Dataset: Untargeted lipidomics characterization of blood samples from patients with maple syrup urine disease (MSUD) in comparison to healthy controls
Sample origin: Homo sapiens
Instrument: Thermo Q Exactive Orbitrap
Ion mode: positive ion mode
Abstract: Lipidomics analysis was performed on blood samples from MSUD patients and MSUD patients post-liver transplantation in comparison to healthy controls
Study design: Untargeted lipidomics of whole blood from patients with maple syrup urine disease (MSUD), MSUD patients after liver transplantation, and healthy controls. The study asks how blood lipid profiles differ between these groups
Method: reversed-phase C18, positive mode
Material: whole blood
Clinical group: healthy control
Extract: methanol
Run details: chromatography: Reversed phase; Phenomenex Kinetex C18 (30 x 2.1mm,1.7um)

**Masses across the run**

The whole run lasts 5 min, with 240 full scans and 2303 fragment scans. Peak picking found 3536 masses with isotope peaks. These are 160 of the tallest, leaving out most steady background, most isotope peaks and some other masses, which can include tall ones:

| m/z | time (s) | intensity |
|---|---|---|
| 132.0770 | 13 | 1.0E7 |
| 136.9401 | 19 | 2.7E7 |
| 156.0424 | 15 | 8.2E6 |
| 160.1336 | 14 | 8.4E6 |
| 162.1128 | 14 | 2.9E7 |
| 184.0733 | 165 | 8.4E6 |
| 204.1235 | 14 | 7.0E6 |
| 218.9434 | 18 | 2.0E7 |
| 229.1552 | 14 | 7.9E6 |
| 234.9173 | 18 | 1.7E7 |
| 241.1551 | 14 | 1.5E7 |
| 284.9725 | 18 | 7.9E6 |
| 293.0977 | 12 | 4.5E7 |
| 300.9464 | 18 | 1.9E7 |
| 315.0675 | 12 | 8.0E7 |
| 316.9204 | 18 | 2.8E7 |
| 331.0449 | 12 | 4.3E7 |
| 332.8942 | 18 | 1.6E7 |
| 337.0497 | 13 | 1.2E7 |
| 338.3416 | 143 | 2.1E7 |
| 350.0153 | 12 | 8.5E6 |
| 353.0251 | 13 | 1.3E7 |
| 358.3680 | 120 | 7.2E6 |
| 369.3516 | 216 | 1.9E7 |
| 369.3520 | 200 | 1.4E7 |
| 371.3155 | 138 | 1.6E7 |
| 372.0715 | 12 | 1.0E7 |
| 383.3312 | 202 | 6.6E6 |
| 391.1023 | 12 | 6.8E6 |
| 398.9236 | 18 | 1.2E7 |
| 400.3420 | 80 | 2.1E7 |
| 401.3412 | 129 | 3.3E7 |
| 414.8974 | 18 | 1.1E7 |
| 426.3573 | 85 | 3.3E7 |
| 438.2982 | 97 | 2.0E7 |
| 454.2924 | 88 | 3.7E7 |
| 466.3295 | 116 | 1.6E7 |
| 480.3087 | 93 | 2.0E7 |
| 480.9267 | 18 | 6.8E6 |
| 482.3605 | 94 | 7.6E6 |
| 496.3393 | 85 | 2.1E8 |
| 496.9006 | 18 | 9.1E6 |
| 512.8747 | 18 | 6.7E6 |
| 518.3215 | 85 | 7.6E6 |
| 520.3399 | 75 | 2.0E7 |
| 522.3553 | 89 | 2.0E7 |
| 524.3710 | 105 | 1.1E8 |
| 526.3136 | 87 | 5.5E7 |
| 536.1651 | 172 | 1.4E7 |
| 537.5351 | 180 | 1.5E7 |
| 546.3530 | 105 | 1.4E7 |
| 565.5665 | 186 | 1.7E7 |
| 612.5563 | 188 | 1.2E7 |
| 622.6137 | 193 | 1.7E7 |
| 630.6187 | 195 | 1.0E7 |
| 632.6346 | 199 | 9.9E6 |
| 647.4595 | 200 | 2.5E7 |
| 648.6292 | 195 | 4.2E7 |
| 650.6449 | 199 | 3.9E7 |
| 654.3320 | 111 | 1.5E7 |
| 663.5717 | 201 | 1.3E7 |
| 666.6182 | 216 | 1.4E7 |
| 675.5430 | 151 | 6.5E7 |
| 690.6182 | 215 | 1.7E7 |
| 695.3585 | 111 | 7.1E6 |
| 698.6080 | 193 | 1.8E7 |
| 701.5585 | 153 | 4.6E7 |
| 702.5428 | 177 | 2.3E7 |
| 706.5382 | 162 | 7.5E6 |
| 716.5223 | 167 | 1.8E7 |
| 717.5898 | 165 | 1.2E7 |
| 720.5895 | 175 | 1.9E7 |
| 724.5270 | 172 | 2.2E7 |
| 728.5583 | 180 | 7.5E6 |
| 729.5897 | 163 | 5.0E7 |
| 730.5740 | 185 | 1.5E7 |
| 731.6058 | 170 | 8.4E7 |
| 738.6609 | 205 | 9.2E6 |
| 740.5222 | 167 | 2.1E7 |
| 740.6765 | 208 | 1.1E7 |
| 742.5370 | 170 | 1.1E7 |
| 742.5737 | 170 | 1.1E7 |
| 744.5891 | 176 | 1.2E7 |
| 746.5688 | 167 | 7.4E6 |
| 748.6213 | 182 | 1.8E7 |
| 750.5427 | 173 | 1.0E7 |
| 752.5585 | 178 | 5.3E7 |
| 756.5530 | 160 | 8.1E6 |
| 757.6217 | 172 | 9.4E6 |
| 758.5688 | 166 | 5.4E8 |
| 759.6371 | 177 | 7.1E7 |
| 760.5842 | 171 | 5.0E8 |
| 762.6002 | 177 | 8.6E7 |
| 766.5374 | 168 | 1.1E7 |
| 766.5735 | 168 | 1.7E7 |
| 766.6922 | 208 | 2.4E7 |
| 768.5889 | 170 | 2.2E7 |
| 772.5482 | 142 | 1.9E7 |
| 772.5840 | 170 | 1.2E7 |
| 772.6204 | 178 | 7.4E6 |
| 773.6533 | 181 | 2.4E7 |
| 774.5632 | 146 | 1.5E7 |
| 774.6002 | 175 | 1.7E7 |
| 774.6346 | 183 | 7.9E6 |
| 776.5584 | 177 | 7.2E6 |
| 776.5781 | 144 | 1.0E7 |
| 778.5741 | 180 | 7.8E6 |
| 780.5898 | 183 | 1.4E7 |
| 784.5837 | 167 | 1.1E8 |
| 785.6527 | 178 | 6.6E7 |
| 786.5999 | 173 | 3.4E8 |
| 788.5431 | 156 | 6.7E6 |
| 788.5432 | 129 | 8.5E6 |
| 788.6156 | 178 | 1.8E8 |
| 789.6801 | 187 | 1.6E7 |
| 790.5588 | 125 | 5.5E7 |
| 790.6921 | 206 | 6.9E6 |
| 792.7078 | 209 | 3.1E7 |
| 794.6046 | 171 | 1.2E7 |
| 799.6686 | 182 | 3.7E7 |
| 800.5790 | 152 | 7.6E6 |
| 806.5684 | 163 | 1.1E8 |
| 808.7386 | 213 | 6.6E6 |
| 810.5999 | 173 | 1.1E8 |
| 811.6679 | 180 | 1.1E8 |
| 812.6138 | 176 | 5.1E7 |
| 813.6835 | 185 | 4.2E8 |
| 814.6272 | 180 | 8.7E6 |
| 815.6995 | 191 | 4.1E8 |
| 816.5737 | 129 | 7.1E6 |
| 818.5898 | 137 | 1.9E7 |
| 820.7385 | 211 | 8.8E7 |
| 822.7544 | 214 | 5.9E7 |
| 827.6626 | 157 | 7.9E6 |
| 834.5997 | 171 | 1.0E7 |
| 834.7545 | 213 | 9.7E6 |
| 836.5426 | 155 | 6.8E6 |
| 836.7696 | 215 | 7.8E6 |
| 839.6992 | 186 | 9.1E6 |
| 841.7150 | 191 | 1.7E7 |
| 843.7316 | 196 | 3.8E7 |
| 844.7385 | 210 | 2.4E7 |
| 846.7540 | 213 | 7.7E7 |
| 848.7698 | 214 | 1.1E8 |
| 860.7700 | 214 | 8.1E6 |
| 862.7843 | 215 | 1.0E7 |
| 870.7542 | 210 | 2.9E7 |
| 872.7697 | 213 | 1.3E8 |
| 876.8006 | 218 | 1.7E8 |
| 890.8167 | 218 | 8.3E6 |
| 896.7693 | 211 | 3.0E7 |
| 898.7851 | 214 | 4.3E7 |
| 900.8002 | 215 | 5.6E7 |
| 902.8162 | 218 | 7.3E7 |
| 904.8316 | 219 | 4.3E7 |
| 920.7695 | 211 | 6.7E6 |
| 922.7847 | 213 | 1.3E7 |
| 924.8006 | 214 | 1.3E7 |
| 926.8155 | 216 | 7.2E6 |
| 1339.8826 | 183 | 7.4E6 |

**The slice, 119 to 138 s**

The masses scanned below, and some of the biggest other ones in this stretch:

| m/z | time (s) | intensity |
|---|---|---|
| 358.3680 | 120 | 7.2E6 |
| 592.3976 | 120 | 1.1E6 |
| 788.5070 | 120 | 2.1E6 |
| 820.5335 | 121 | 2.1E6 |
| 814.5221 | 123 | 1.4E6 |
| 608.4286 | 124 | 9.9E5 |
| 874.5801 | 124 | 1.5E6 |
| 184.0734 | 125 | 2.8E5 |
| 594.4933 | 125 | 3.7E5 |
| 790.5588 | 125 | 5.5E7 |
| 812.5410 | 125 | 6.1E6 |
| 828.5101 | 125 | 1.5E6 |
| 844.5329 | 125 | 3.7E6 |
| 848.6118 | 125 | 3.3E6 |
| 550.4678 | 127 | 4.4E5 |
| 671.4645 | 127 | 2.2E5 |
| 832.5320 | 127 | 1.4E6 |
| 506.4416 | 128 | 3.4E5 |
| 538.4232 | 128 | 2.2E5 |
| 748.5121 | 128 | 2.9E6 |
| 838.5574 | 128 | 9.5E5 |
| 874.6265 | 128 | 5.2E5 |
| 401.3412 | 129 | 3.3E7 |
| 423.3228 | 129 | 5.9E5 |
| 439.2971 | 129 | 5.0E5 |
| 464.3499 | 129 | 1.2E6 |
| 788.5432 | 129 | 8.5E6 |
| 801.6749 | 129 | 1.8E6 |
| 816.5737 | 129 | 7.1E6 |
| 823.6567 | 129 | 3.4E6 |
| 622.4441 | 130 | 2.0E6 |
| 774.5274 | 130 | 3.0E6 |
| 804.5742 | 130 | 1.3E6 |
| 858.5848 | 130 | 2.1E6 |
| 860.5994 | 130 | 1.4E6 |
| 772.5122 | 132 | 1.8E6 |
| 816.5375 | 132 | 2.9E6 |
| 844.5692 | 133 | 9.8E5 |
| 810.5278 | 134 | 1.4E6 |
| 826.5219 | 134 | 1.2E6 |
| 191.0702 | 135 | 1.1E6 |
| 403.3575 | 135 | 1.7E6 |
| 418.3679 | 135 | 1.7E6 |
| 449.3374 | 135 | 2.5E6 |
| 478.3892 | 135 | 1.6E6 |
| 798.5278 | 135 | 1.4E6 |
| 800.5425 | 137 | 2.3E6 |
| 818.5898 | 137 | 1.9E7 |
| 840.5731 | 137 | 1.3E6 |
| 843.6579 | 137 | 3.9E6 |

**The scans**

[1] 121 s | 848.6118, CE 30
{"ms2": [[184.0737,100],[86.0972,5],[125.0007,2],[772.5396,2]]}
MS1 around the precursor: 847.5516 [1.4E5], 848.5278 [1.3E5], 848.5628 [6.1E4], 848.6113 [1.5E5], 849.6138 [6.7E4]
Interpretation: C49H87NO8P+; most likely C49H86NO8P as [M+H]+. No structure assigned. Estimated probability 0.96.
Peak formulas, by exact mass: 184.0737 = C5H15NO4P+; 86.0972 = C5H12N+

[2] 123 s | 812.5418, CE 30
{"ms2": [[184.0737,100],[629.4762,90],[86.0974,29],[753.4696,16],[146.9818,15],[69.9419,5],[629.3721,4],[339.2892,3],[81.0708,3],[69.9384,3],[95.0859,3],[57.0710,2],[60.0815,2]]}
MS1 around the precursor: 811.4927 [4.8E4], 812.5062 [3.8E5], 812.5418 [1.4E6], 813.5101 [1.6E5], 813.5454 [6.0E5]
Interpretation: Best ion formula, uncertain: C42H80NNaO10P+. Estimated probability 0.57.
Peak formulas, by exact mass: 753.4696 = C39H71NaO10P+ (C3H9N lost); 629.4762 = C39H66O4P+; 146.9818 = C2H5NaO4P+; 86.0974 = C5H12N+

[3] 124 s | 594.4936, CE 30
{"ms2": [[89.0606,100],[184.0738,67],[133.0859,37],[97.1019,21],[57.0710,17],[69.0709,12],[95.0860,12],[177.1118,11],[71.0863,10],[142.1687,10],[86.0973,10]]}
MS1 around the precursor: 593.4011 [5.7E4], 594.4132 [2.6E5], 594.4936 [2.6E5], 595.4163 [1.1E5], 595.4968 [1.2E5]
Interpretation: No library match. No formula scored well.

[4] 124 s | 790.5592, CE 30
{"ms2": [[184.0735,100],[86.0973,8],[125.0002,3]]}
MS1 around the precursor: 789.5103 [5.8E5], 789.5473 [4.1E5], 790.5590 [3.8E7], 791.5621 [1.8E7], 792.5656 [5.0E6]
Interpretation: Best ion formula, uncertain: C42H81NO10P+. Estimated probability 0.83. Class: Glycerophospholipids.
Peak formulas, by exact mass: 86.0973 = C5H12N+

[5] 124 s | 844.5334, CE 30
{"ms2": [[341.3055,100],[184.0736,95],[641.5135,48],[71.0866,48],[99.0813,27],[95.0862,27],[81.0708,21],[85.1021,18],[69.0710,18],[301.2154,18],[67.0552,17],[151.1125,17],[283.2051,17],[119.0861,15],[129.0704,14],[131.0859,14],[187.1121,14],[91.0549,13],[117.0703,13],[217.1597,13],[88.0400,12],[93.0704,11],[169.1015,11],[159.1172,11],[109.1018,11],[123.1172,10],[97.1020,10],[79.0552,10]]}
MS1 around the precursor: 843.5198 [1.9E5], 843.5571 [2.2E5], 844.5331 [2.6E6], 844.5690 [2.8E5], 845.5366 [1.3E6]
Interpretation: Best ion formula, uncertain: C44H79NO12P+. Estimated probability 0.77.
Peak formulas, by exact mass: 641.5135 = C34H74O8P+; 283.2051 = C13H32O4P+; 217.1597 = C15H21O+; 187.1121 = C13H15O+; 184.0736 = C5H15NO4P+; 169.1015 = C13H13+; 159.1172 = C12H15+; 151.1125 = C10H15O+; 131.0859 = C10H11+; 129.0704 = C10H9+; 123.1172 = C9H15+; 119.0861 = C9H11+; 117.0703 = C9H9+; 109.1018 = C8H13+; 99.0813 = C6H11O+; 97.1020 = C7H13+; 95.0862 = C7H11+; 93.0704 = C7H9+; 91.0549 = C7H7+; 88.0400 = C3H6NO2+; 85.1021 = C6H13+; 81.0708 = C6H9+; 79.0552 = C6H7+; 71.0866 = C5H11+; 69.0710 = C5H9+; 67.0552 = C5H7+

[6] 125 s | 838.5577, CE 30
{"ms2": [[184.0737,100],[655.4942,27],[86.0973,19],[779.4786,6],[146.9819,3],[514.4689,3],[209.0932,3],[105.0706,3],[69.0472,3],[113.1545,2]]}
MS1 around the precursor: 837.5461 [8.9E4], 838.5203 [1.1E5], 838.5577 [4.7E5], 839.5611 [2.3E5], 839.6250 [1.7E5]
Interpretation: Best ion formula, uncertain: C44H82NNaO10P+. Estimated probability 0.79. Class: Glycerophospholipids. This ion alone may not settle the call.
Peak formulas, by exact mass: 86.0973 = C5H12N+

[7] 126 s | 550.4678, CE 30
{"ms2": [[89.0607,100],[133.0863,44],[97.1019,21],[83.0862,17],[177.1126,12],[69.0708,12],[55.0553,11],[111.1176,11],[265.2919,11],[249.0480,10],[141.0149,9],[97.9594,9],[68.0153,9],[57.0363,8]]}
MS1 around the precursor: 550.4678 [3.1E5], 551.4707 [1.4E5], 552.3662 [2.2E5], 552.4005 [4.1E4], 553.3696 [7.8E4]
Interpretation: Tentatively CCCCCCCCC=CCCCCCCCCOCCOCCOCCOCCOCCOCCO or a related isomer (C30H60O7, [M+NH4]+). Estimated probability 0.59. Class: Organooxygen compounds.
Peak formulas, by exact mass: 265.2919 = C19H37+; 111.1176 = C8H15+; 97.1019 = C7H13+; 83.0862 = C6H11+; 69.0708 = C5H9+; 55.0553 = C4H7+

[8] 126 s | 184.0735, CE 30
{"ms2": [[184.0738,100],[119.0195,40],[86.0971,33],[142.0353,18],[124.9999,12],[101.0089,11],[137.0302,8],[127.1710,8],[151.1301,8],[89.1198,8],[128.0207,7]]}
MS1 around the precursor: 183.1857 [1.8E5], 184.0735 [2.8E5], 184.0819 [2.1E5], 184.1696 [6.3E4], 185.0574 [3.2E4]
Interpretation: Best ion formula, uncertain: C5H15NO4P+. Possibly formed in the source. The spectrum may be mixed.

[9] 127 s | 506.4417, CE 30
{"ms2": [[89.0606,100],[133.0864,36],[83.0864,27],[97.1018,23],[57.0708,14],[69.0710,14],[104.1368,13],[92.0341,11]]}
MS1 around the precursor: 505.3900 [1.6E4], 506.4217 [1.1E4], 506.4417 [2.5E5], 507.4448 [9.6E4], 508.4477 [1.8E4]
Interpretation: Likely CCCCCCCCC=CCCCCCCCCOCCOCCOCCOCCOCCO or a close isomer (C28H56O6, [M+NH4]+). Estimated probability 0.72.
Peak formulas, by exact mass: 97.1018 = C7H13+; 83.0864 = C6H11+; 69.0710 = C5H9+; 57.0708 = C4H9+

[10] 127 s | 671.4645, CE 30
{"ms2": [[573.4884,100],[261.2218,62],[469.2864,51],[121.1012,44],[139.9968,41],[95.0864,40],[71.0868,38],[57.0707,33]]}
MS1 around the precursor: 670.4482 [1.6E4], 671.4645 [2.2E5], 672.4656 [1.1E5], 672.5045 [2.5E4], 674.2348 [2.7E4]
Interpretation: Ion formula C37H68O8P+; adduct and structure open. Estimated probability 0.96. Class: Glycerophospholipids.
Peak formulas, by exact mass: 261.2218 = C18H29O+; 121.1012 = C9H13+; 95.0864 = C7H11+; 71.0868 = C5H11+; 57.0707 = C4H9+

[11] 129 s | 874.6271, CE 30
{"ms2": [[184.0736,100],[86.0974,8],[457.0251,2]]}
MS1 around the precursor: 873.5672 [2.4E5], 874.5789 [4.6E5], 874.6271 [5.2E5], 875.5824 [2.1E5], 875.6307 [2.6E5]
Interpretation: Best ion formula, uncertain: C51H89NO8P+. Estimated probability 0.83. Class: Glycerophospholipids. A better scan would help confirm this.
Peak formulas, by exact mass: 184.0736 = C5H15NO4P+; 86.0974 = C5H12N+

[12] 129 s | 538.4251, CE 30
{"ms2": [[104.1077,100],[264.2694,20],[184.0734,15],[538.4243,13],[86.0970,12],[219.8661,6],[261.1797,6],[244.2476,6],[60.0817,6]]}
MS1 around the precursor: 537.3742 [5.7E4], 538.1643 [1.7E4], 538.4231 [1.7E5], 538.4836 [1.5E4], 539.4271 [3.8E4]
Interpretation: Ion formula C28H61NO6P+; adduct and structure open. Estimated probability 1.00.
Peak formulas, by exact mass: 538.4243 = C28H61NO6P+ (precursor); 264.2694 = C18H34N+; 104.1077 = C5H14NO+; 86.0970 = C5H12N+; 60.0817 = C3H10N+

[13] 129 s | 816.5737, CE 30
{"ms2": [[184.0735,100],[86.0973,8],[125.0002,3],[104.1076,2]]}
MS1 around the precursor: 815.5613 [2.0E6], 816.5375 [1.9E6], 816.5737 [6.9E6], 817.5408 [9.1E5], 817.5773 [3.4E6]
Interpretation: Best ion formula, uncertain: C44H83NO10P+. Estimated probability 0.81. Class: Glycerophospholipids.
Peak formulas, by exact mass: 86.0973 = C5H12N+

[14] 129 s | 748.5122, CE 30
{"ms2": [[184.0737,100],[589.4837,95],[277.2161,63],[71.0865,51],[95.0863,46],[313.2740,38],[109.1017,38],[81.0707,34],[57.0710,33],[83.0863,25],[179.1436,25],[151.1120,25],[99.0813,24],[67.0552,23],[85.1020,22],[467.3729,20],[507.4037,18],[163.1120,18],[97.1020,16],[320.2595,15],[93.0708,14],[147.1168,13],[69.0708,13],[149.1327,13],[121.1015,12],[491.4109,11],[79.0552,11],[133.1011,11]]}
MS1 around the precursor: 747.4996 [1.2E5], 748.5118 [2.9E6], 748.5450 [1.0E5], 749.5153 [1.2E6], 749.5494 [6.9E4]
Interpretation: Tentatively the lipid PS 33:1 (C39H74NO10P, [M+H]+). A better scan would help confirm this. Estimated probability 0.68.
Peak formulas, by exact mass: 491.4109 = C31H55O4+; 320.2595 = C20H34NO2+; 184.0737 = C5H15NO4P+; 179.1436 = C12H19O+; 163.1120 = C11H15O+; 151.1120 = C10H15O+; 149.1327 = C11H17+; 133.1011 = C10H13+; 121.1015 = C9H13+; 109.1017 = C8H13+; 99.0813 = C6H11O+; 97.1020 = C7H13+; 95.0863 = C7H11+; 93.0708 = C7H9+; 85.1020 = C6H13+; 83.0863 = C6H11+; 81.0707 = C6H9+; 79.0552 = C6H7+; 71.0865 = C5H11+; 69.0708 = C5H9+; 67.0552 = C5H7+; 57.0710 = C4H9+

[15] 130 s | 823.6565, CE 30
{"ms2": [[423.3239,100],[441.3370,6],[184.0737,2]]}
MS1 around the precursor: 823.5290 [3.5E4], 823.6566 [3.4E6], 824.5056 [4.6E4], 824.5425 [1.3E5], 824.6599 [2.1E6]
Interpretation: Ion formula C54H88NaO4+; adduct and structure open. This ion alone may not settle the call.

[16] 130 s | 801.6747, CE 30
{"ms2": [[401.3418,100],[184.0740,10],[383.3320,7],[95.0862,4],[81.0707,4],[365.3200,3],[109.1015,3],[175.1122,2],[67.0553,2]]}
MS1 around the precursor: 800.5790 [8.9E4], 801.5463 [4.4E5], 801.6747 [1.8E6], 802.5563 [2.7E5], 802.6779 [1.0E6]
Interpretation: Ion formula C54H89O4+; adduct and structure open.

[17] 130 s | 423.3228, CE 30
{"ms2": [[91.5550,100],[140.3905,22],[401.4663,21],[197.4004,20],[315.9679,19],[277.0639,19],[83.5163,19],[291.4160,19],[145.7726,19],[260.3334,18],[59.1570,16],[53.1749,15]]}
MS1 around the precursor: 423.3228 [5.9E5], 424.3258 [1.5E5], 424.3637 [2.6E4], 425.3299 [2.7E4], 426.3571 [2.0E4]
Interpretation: Ion formula C27H44NaO2+; adduct and structure open. This ion alone may not settle the call. Some main peaks are unassigned, so the spectrum may be mixed.

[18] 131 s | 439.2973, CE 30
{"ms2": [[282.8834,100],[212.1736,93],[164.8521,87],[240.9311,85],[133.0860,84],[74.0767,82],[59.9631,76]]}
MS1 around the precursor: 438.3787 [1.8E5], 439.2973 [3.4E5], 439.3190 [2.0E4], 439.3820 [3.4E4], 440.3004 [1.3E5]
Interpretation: Appears at about the same time as scan 17, and together they fit one molecule, C27H44O2, as [M+Na]+ there and [M+K]+ here. So this ion is probably C27H44KO2+.

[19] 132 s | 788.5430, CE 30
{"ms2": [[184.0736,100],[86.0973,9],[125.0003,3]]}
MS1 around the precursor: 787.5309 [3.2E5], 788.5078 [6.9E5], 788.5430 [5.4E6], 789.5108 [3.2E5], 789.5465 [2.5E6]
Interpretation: Likely the lipid PS 36:2 (C42H78NO10P, [M+H]+). Estimated probability 0.85.
Peak formulas, by exact mass: 184.0736 = C5H15NO4P+; 86.0973 = C5H12N+

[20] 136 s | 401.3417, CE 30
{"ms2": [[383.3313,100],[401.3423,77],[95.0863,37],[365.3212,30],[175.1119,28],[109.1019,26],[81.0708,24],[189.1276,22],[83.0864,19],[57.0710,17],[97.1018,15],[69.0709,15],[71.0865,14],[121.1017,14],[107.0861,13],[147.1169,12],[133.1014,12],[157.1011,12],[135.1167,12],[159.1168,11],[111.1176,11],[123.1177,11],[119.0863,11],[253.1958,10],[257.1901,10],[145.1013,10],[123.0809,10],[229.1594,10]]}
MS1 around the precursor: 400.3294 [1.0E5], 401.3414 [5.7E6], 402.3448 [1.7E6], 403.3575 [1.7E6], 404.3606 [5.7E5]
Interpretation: Elutes with scan 17, and together they fit one molecule, C27H44O2, as [M+Na]+ there and [M+H]+ here. The ion is then C27H45O2+.
Structure candidates for C27H44O2 [M+H]+, most likely first: CC(C)CCCC(C)C1CCC2C3CC(O)C4=CC(=O)CCC4(C)C3CCC12C 15%; CC(C)CCCC(C)C1CCC2C3CCC45OC4C(=O)CCC5(C)C3CCC12C 8%; CC(C)CCCC(C)C1CCC2C3C(O)CC4=CCC(=O)CC4(C)C3CCC12C 7%; not listed 70%
Peak formulas, by exact mass: 401.3423 = C27H45O2+ (precursor); 365.3212 = C27H41+ (2 H2O lost); 229.1594 = C16H21O+; 147.1169 = C11H15+; 145.1013 = C11H13+; 133.1014 = C10H13+; 123.1177 = C9H15+; 123.0809 = C8H11O+; 121.1017 = C9H13+; 119.0863 = C9H11+; 111.1176 = C8H15+; 109.1019 = C8H13+; 107.0861 = C8H11+; 97.1018 = C7H13+; 95.0863 = C7H11+; 83.0864 = C6H11+; 81.0708 = C6H9+; 71.0865 = C5H11+; 69.0709 = C5H9+; 57.0710 = C4H9+

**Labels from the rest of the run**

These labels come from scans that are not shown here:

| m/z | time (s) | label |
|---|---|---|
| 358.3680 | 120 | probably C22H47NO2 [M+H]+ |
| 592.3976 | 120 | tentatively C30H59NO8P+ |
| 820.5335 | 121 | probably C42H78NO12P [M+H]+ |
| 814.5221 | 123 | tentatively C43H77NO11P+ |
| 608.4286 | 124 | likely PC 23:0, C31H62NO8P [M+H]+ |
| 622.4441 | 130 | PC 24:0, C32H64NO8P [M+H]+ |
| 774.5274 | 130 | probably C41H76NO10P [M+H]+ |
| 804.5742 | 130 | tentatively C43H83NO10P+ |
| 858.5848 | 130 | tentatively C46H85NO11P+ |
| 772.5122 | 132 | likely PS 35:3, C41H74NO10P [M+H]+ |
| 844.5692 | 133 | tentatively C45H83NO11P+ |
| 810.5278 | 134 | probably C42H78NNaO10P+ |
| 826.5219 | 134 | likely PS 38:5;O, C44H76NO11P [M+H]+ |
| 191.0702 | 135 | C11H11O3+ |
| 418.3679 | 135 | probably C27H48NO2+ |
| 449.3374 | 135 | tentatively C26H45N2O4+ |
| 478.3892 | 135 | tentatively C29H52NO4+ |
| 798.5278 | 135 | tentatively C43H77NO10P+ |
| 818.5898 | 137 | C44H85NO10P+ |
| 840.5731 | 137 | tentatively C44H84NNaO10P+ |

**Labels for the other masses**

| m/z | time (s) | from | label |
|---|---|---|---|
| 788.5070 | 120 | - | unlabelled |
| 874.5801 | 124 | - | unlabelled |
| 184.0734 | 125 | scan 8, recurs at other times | tentatively C5H15NO4P+ (the spectrum may be mixed) (perhaps background, or a peak's tail) |
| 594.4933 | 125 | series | probably a PEG-type polymer or detergent, in a series with steps of C2H4O |
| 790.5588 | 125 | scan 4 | tentatively C42H81NO10P+ |
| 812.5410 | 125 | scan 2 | tentatively C42H80NNaO10P+ |
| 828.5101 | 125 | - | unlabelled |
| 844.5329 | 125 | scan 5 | tentatively C44H79NO12P+ |
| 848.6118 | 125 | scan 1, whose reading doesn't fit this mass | unlabelled |
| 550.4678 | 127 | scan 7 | tentatively CCCCCCCCC=CCCCCCCCCOCCOCCOCCOCCOCCOCCO or an isomer, C30H60O7 [M+NH4]+, usually a lab contaminant |
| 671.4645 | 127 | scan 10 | C37H68O8P+ |
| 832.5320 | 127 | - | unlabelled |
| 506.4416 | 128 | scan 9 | likely CCCCCCCCC=CCCCCCCCCOCCOCCOCCOCCOCCO or an isomer, C28H56O6 [M+NH4]+, usually a lab contaminant |
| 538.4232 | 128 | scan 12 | C28H61NO6P+ |
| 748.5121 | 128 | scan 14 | tentatively PS 33:1, C39H74NO10P [M+H]+ |
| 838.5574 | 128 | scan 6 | tentatively C44H82NNaO10P+ |
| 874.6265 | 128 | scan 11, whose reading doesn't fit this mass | unlabelled |
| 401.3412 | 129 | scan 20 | probably C27H44O2 [M+H]+ |
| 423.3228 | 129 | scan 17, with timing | probably [M+Na]+ of the molecule that gives 401.3412 (C27H44O2) |
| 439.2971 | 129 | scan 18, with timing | probably [M+K]+ of the molecule that gives 401.3412 (C27H44O2) |
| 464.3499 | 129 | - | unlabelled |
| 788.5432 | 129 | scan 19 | likely PS 36:2, C42H78NO10P [M+H]+ |
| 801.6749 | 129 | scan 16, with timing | probably [2M+H]+ of the molecule that gives 401.3412 (C27H44O2) |
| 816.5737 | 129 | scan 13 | tentatively C44H83NO10P+ |
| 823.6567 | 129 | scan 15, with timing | probably [2M+Na]+ of the molecule that gives 401.3412 (C27H44O2) |
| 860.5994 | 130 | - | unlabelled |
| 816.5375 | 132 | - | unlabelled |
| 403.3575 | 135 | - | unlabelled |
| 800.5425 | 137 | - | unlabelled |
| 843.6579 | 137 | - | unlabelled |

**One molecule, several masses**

- At 129 s, 5 masses probably come from one molecule, C27H44O2: 401.3412 [M+H]+, 423.3228 [M+Na]+, 439.2971 [M+K]+, 801.6749 [2M+H]+ and 823.6567 [2M+Na]+.